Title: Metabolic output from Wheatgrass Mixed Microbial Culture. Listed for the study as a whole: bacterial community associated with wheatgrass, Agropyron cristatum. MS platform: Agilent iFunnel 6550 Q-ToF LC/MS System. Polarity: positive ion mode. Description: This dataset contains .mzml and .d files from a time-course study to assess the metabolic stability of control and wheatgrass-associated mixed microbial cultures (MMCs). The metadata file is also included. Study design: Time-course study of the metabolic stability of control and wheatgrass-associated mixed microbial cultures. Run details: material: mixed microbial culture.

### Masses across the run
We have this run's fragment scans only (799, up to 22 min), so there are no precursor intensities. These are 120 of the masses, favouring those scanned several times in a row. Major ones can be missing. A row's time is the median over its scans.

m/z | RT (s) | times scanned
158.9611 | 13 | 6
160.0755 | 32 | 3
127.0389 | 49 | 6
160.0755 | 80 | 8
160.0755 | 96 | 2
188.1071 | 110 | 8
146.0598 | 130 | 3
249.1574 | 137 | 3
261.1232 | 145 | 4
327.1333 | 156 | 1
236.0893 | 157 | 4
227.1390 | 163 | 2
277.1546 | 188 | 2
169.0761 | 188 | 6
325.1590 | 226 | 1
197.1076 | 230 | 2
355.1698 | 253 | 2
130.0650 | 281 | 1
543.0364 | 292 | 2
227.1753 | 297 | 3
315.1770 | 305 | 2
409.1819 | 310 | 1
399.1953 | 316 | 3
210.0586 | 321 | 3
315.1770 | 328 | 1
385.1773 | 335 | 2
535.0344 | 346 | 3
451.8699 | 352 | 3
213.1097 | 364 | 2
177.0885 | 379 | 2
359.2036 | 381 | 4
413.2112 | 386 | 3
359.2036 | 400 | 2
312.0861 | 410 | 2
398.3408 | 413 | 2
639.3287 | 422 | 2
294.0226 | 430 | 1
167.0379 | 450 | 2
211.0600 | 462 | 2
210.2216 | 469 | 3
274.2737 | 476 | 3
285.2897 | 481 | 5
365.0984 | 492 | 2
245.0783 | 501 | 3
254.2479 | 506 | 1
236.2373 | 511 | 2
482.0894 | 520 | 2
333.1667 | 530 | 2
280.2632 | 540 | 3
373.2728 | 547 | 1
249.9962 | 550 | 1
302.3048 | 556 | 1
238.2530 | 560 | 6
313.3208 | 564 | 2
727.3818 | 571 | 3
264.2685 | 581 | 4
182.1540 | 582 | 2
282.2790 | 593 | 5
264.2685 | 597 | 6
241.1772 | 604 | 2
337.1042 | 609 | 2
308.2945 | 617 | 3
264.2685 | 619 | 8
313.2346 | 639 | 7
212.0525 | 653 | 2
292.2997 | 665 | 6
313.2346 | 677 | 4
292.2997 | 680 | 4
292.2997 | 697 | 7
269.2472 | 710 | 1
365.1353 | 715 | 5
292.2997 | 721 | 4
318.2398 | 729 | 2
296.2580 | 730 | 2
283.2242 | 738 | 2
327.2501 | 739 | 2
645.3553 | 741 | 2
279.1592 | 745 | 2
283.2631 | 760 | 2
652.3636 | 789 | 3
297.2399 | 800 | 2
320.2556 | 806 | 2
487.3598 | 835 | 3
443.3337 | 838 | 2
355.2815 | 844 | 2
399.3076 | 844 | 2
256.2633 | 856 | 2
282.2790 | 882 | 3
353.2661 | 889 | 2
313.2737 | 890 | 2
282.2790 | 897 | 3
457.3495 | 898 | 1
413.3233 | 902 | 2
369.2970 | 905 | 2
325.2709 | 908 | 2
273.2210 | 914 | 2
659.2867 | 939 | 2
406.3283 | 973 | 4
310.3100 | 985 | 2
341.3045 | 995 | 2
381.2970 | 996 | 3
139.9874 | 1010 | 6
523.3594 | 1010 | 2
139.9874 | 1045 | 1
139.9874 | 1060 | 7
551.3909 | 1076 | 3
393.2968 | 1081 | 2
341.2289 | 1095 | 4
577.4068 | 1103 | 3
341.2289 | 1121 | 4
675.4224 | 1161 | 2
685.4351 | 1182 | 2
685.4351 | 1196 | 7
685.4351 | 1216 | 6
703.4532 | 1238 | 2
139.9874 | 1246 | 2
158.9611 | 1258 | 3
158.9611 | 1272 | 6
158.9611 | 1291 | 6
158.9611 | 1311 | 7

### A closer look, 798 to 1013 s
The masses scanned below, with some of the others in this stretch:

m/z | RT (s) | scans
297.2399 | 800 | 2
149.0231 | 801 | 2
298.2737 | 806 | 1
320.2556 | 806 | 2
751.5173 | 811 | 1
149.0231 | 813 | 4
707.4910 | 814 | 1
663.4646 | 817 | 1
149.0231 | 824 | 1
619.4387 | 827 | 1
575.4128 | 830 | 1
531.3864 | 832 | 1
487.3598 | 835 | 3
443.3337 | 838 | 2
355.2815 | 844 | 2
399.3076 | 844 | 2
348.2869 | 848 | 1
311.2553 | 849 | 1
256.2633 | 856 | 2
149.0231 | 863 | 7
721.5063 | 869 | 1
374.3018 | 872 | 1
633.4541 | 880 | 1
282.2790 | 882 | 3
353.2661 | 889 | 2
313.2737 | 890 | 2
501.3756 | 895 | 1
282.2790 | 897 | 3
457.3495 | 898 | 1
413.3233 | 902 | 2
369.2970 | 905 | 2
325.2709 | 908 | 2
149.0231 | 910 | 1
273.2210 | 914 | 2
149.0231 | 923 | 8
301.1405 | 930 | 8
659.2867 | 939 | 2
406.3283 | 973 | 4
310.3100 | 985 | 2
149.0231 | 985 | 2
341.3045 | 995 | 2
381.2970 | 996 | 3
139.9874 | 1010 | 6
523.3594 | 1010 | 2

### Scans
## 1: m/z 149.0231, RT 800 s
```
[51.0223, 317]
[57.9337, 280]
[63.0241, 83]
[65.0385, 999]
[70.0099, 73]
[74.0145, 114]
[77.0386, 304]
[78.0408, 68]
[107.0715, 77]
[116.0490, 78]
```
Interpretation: Fragments: 77.0386 C6H5+, 65.0385 C5H5+, 51.0223 C4H3+. The ion is C8H5O3+.

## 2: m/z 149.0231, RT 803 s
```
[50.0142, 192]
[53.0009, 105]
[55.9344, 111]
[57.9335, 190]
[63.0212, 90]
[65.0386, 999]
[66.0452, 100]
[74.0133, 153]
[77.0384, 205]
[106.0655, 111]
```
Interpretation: Fragments: 77.0384 C6H5+, 65.0386 C5H5+. The ion is C8H5O3+.

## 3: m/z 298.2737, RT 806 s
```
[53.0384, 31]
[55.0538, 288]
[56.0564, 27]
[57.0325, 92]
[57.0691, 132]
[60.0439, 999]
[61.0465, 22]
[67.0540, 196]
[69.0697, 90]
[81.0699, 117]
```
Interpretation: Fragment formulas: 67.0540 C5H7+, 60.0439 C2H6NO+, 55.0538 C4H7+. Ion C18H36NO2+, likely [M+H]+ of C18H35NO2; structure open.

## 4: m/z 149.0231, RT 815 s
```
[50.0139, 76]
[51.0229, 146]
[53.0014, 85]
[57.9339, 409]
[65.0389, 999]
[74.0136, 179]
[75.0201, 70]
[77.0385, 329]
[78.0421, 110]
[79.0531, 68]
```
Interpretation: Assigned ions: 77.0385 C6H5+, 65.0389 C5H5+, 53.0014 C3HO+, 51.0229 C4H3+. The ion is C8H5O3+.

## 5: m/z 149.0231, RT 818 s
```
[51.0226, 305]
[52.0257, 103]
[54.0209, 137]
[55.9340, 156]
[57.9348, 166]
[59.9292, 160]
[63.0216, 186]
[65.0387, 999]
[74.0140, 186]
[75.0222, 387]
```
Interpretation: Fragment formulas: 65.0387 C5H5+, 51.0226 C4H3+. The ion is C8H5O3+.

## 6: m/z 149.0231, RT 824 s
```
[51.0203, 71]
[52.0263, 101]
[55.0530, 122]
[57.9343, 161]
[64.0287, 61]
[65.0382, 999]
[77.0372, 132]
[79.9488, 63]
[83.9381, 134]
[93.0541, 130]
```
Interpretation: The ion is C8H5O3+.

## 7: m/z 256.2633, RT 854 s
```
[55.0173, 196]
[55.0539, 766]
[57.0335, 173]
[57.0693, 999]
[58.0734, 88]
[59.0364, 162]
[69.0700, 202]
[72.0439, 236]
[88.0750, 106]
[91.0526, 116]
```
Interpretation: Fragments: 72.0439 C3H6NO+, 69.0700 C5H9+, 57.0693 C4H9+, 57.0335 C3H5O+, 55.0539 C4H7+, 55.0173 C3H3O+. Ion C16H34NO+, likely [M+H]+ of C16H33NO; structure open.
Candidates for C16H33NO [M+H]+, with the chance of each: Palmitamide, CCCCCCCCCCCCCCCC(N)=O (8%); none of these (92%)

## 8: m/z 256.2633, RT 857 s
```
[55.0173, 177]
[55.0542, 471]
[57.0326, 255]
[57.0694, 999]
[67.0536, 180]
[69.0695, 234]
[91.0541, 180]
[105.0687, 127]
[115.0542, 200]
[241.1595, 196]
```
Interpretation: Assigned product ions: 57.0694 C4H9+, 55.0542 C4H7+. The ion is C16H34NO+.

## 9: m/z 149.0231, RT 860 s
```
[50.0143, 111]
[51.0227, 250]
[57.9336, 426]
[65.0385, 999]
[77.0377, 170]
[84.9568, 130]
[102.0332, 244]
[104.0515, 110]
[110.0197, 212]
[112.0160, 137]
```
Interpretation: Fragment formulas: 77.0377 C6H5+, 65.0385 C5H5+, 51.0227 C4H3+. The ion is C8H5O3+.

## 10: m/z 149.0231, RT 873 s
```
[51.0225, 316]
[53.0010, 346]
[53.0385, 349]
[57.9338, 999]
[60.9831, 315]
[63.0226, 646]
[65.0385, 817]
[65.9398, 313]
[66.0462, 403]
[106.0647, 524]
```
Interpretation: Assigned product ions: 65.0385 C5H5+, 63.0226 C5H3+, 51.0225 C4H3+. Tentative composition C8H5O3+. Some main peaks are unassigned, so the spectrum may be mixed.

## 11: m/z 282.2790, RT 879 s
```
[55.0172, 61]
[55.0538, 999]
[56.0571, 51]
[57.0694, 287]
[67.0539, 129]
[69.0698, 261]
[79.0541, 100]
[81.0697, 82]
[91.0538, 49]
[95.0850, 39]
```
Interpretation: Fragment formulas: 69.0698 C5H9+, 57.0694 C4H9+, 55.0538 C4H7+. The ion is C18H36NO+. Class: Fatty Acyls.

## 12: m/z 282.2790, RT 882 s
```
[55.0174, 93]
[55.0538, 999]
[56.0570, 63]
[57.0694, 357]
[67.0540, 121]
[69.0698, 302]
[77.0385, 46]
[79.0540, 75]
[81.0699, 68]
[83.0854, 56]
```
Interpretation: Assigned ions: 57.0694 C4H9+, 55.0538 C4H7+. The ion is C18H36NO+. Class: Fatty Acyls.

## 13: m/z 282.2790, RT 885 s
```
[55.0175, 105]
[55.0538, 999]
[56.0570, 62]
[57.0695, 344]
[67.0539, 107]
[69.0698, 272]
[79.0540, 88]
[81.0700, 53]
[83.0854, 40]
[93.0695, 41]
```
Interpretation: Fragments: 69.0698 C5H9+, 57.0695 C4H9+, 55.0538 C4H7+. The ion is C18H36NO+. Class: Fatty Acyls.

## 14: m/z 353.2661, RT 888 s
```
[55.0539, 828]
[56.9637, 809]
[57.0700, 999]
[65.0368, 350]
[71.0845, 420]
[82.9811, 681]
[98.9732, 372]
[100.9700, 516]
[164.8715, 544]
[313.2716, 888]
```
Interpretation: Low-mass fragments fit 57.0700 C4H9+, 55.0539 C4H7+.

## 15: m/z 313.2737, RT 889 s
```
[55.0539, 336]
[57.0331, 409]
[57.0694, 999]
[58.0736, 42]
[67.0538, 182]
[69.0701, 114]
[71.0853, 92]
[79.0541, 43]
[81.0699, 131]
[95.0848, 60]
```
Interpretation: Fragments: 81.0699 C6H9+, 69.0701 C5H9+, 67.0538 C5H7+, 57.0694 C4H9+, 57.0331 C3H5O+, 55.0539 C4H7+. The ion is C19H37O3+. Class: Glycerolipids.

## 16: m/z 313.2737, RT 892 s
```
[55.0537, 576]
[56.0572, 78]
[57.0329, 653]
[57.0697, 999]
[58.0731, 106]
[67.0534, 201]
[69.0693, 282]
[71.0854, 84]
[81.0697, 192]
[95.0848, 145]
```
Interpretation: Assigned product ions: 57.0697 C4H9+, 57.0329 C3H5O+, 55.0537 C4H7+. The ion is C19H37O3+.

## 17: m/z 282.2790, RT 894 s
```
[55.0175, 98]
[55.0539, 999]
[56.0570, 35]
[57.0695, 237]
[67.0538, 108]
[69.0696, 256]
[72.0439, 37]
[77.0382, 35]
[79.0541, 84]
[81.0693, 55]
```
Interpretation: Peaks explained: 69.0696 C5H9+, 57.0695 C4H9+, 55.0539 C4H7+. The ion is C18H36NO+. Class: Fatty Acyls.

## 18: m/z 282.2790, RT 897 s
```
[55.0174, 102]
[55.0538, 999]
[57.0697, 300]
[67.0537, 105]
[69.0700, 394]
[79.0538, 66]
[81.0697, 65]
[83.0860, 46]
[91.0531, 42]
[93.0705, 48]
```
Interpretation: Assigned product ions: 69.0700 C5H9+, 57.0697 C4H9+, 55.0538 C4H7+. The ion is C18H36NO+. Class: Fatty Acyls.

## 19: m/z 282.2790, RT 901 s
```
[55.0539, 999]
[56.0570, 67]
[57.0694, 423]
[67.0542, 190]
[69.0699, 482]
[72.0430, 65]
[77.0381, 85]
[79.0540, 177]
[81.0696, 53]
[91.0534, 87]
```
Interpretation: Peaks explained: 91.0534 C7H7+, 79.0540 C6H7+, 69.0699 C5H9+, 67.0542 C5H7+, 57.0694 C4H9+, 55.0539 C4H7+. The ion is C18H36NO+. Class: Fatty Acyls.

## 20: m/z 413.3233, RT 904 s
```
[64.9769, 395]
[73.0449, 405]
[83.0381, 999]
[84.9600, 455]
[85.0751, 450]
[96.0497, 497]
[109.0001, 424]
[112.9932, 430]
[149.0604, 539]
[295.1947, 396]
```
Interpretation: Unassigned.

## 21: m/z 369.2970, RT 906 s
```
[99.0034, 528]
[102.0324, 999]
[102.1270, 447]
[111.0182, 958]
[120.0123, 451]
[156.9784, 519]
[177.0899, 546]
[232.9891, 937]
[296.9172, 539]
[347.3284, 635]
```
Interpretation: Low-mass fragments fit 111.0182 C4H3N2O2+, 102.1270 C6H16N+.

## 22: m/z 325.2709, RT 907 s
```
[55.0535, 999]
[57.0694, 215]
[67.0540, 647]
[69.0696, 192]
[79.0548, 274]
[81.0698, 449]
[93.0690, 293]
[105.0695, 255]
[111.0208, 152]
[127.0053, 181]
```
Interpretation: Low-mass fragments fit 93.0690 C7H9+, 81.0698 C6H9+, 79.0548 C6H7+, 67.0540 C5H7+, 55.0535 C4H7+.

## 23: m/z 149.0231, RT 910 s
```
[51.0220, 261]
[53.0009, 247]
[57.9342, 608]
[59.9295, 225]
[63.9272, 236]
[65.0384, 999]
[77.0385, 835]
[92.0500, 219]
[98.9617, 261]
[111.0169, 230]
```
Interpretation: Fragments: 77.0385 C6H5+, 65.0384 C5H5+. The ion is C8H5O3+.

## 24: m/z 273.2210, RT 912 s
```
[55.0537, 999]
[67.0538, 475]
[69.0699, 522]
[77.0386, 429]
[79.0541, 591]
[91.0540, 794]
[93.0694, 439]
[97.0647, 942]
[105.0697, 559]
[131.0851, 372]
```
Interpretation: Ion C19H29O+, likely [M+H]+ of C19H28O; structure open.

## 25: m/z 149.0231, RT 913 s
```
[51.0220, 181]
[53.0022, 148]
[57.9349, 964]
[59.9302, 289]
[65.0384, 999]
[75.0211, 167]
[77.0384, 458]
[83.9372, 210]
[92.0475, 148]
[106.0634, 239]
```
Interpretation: Peaks explained: 77.0384 C6H5+, 65.0384 C5H5+, 53.0022 C3HO+, 51.0220 C4H3+. The ion is C8H5O3+. Some main peaks are unassigned, so the spectrum may be mixed.

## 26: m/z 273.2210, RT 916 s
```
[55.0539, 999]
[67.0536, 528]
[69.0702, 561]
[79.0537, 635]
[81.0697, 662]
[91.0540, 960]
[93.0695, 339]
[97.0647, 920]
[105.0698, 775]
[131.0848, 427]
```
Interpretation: Fragment formulas: 97.0647 C6H9O+, 91.0540 C7H7+, 55.0539 C4H7+. Ion C19H29O+, likely [M+H]+ of C19H28O; structure open.

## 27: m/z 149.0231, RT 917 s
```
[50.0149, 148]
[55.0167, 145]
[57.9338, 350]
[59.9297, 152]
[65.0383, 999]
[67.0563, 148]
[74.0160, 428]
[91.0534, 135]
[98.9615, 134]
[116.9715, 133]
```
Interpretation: No annotation.

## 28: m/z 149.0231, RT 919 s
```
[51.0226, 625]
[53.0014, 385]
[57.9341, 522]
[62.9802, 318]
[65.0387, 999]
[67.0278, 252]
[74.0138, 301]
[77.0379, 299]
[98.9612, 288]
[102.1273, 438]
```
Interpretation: Low-mass fragments fit 77.0379 C6H5+, 51.0226 C4H3+.

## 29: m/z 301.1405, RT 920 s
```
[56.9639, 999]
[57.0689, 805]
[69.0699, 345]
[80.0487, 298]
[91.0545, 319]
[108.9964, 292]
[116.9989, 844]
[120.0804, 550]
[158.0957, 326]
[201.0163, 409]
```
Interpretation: Low-mass fragments fit 158.0957 C11H12N+, 120.0804 C8H10N+, 91.0545 C7H7+, 80.0487 C5H6N+, 69.0699 C5H9+. Possible markers: 120.0804 (phenylalanine immonium), 91.0545 (benzyl or tropylium).

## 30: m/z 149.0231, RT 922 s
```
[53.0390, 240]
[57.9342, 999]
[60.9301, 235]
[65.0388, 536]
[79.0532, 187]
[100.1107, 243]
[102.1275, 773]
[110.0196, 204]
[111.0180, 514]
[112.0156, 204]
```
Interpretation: Tentative composition C8H5O3+. Some main peaks are unassigned, so the spectrum may be mixed.

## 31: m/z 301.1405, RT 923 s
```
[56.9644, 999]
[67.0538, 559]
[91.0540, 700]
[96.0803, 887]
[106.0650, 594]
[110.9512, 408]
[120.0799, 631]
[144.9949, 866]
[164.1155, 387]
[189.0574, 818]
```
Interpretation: Low-mass fragments fit 120.0799 C8H10N+, 106.0650 C7H8N+, 96.0803 C6H10N+, 91.0540 C7H7+, 67.0538 C5H7+. Possible markers: 120.0799 (phenylalanine immonium), 91.0540 (benzyl or tropylium).

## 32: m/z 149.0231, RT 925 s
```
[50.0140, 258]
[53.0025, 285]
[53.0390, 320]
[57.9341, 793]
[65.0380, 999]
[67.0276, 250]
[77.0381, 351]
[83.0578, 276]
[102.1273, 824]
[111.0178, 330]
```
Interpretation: Fragments: 77.0381 C6H5+, 65.0380 C5H5+, 53.0025 C3HO+. The ion is C8H5O3+. Some main peaks are unassigned, so the spectrum may be mixed.

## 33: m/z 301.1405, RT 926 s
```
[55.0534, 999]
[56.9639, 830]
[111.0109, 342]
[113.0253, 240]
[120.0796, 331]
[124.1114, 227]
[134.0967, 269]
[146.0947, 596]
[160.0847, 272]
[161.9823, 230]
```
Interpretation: Low-mass fragments fit 134.0967 C9H12N+, 124.1114 C8H14N+, 55.0534 C4H7+.

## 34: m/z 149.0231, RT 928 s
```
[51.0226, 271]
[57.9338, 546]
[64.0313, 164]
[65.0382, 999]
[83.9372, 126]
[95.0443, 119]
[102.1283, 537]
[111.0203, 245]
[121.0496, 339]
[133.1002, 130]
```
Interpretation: Fragment formulas: 65.0382 C5H5+, 51.0226 C4H3+. The ion is C8H5O3+. Some main peaks are unassigned, so the spectrum may be mixed.

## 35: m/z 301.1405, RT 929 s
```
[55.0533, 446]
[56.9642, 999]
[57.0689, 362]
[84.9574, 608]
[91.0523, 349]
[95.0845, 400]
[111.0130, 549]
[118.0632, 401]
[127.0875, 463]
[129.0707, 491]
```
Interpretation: No confident match or formula.

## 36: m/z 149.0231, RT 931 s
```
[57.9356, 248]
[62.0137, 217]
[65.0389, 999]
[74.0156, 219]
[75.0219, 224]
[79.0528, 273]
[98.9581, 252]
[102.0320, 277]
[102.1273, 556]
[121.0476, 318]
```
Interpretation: The ion is C8H5O3+. Some main peaks are unassigned, so the spectrum may be mixed.

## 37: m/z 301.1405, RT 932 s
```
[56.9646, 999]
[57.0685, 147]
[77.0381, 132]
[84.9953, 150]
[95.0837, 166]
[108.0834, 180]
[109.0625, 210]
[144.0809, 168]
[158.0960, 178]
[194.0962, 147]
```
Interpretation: Low-mass fragments fit 158.0960 C11H12N+, 77.0381 C6H5+.

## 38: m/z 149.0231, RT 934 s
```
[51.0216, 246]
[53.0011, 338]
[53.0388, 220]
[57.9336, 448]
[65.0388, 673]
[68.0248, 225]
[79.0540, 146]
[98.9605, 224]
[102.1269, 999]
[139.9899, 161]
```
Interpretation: The ion is C8H5O3+. A better scan would help confirm this. Some main peaks are unassigned, so the spectrum may be mixed.

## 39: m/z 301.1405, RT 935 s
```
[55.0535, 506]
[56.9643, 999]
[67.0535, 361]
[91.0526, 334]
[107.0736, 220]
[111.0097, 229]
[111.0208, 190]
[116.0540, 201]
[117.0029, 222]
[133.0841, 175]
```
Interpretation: Peaks explained: 67.0535 C5H7+, 55.0535 C4H7+. Tentative composition C16H22NaO4+. Some main peaks are unassigned, so the spectrum may be mixed.

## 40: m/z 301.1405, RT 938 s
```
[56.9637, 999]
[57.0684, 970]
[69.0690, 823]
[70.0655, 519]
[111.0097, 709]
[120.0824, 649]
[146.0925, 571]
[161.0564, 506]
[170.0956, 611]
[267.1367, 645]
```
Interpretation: Low-mass fragments fit 170.0956 C12H12N+, 70.0655 C4H8N+. Possible markers: 70.0655 (proline immonium).

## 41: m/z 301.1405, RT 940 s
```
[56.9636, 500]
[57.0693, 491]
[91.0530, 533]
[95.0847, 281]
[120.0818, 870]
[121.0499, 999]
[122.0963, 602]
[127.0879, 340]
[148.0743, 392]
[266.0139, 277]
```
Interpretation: Low-mass fragments fit 122.0963 C8H12N+, 95.0847 C7H11+, 57.0693 C4H9+.

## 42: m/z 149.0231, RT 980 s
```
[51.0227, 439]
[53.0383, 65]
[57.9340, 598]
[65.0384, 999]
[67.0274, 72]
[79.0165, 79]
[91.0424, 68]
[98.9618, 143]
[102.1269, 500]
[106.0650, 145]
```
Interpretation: Peaks explained: 65.0384 C5H5+, 51.0227 C4H3+. The ion is C8H5O3+.

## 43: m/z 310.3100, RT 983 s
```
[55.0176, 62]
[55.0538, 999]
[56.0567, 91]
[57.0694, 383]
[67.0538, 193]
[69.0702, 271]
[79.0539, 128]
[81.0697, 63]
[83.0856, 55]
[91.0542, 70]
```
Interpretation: Fragment formulas: 69.0702 C5H9+, 67.0538 C5H7+, 57.0694 C4H9+, 55.0538 C4H7+. The ion is C20H40NO+.

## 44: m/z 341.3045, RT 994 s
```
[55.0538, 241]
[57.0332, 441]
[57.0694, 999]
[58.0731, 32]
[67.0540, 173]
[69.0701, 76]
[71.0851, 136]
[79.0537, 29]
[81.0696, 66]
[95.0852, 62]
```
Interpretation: Fragments: 57.0694 C4H9+, 57.0332 C3H5O+. The ion is C21H41O3+.

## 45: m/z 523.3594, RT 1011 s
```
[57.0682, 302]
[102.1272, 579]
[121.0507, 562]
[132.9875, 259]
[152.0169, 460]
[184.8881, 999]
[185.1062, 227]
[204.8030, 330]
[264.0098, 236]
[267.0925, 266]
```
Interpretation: Low-mass fragments fit 121.0507 C5H5N4+, 102.1272 C6H16N+.

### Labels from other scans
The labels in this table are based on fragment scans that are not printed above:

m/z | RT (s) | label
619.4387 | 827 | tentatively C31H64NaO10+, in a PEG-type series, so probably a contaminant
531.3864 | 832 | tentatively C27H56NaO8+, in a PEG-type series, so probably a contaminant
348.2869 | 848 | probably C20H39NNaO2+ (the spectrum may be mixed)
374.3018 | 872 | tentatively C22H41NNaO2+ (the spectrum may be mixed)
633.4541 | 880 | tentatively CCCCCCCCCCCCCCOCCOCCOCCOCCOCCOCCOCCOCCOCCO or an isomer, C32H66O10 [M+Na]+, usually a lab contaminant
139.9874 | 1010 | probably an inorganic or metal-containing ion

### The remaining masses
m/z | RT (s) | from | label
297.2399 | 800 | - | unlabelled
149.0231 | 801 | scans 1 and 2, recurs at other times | C8H5O3+ (perhaps background, or a peak's tail)
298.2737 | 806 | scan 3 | probably C18H35NO2 [M+H]+
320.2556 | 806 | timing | probably [M+Na]+ of the molecule that gives 298.2737 (C18H35NO2)
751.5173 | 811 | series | likely an ethoxylated polymer, one of a series with steps of C2H4O
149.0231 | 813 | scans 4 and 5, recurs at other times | C8H5O3+ (perhaps background, or a peak's tail)
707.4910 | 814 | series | likely an ethoxylated polymer, one of a series with steps of C2H4O
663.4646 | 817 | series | likely an ethoxylated polymer, one of a series with steps of C2H4O
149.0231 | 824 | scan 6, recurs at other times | C8H5O3+ (perhaps background, or a peak's tail)
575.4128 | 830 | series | likely an ethoxylated polymer, one of a series with steps of C2H4O
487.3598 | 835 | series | likely an ethoxylated polymer, one of a series with steps of C2H4O
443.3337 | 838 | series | likely an ethoxylated polymer, one of a series with steps of C2H4O
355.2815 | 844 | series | likely an ethoxylated polymer, one of a series with steps of C2H4O
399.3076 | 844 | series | likely an ethoxylated polymer, one of a series with steps of C2H4O
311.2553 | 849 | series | likely an ethoxylated polymer, one of a series with steps of C2H4O
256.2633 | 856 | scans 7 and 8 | probably C16H33NO [M+H]+
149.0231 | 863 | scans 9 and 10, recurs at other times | C8H5O3+ (perhaps background, or a peak's tail)
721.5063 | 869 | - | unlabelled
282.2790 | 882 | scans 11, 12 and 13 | C18H36NO+
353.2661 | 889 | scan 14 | unlabelled
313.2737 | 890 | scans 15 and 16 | C19H37O3+
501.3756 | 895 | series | likely an ethoxylated polymer, one of a series with steps of C2H4O
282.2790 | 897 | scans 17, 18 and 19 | C18H36NO+
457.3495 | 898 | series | likely an ethoxylated polymer, one of a series with steps of C2H4O
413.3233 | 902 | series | likely an ethoxylated polymer, one of a series with steps of C2H4O
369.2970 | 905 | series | likely an ethoxylated polymer, one of a series with steps of C2H4O
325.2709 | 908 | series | likely an ethoxylated polymer, one of a series with steps of C2H4O
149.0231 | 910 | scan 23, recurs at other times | probably C8H5O3+ (perhaps background, or a peak's tail)
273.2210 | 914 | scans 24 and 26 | probably C19H28O [M+H]+
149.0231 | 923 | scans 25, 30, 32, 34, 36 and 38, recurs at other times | probably C8H5O3+ (the spectrum may be mixed) (perhaps background, or a peak's tail)
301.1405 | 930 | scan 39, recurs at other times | tentatively C16H22NaO4+ (the spectrum may be mixed) (perhaps background, or a peak's tail)
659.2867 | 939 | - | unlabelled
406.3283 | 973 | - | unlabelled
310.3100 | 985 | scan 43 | C20H40NO+
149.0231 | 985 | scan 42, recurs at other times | C8H5O3+ (perhaps background, or a peak's tail)
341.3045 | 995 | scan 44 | C21H41O3+
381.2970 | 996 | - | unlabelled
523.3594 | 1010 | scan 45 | unlabelled

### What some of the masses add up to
- At 806 s, 2 masses probably come from one molecule, C18H35NO2: 298.2737 [M+H]+ and 320.2556 [M+Na]+.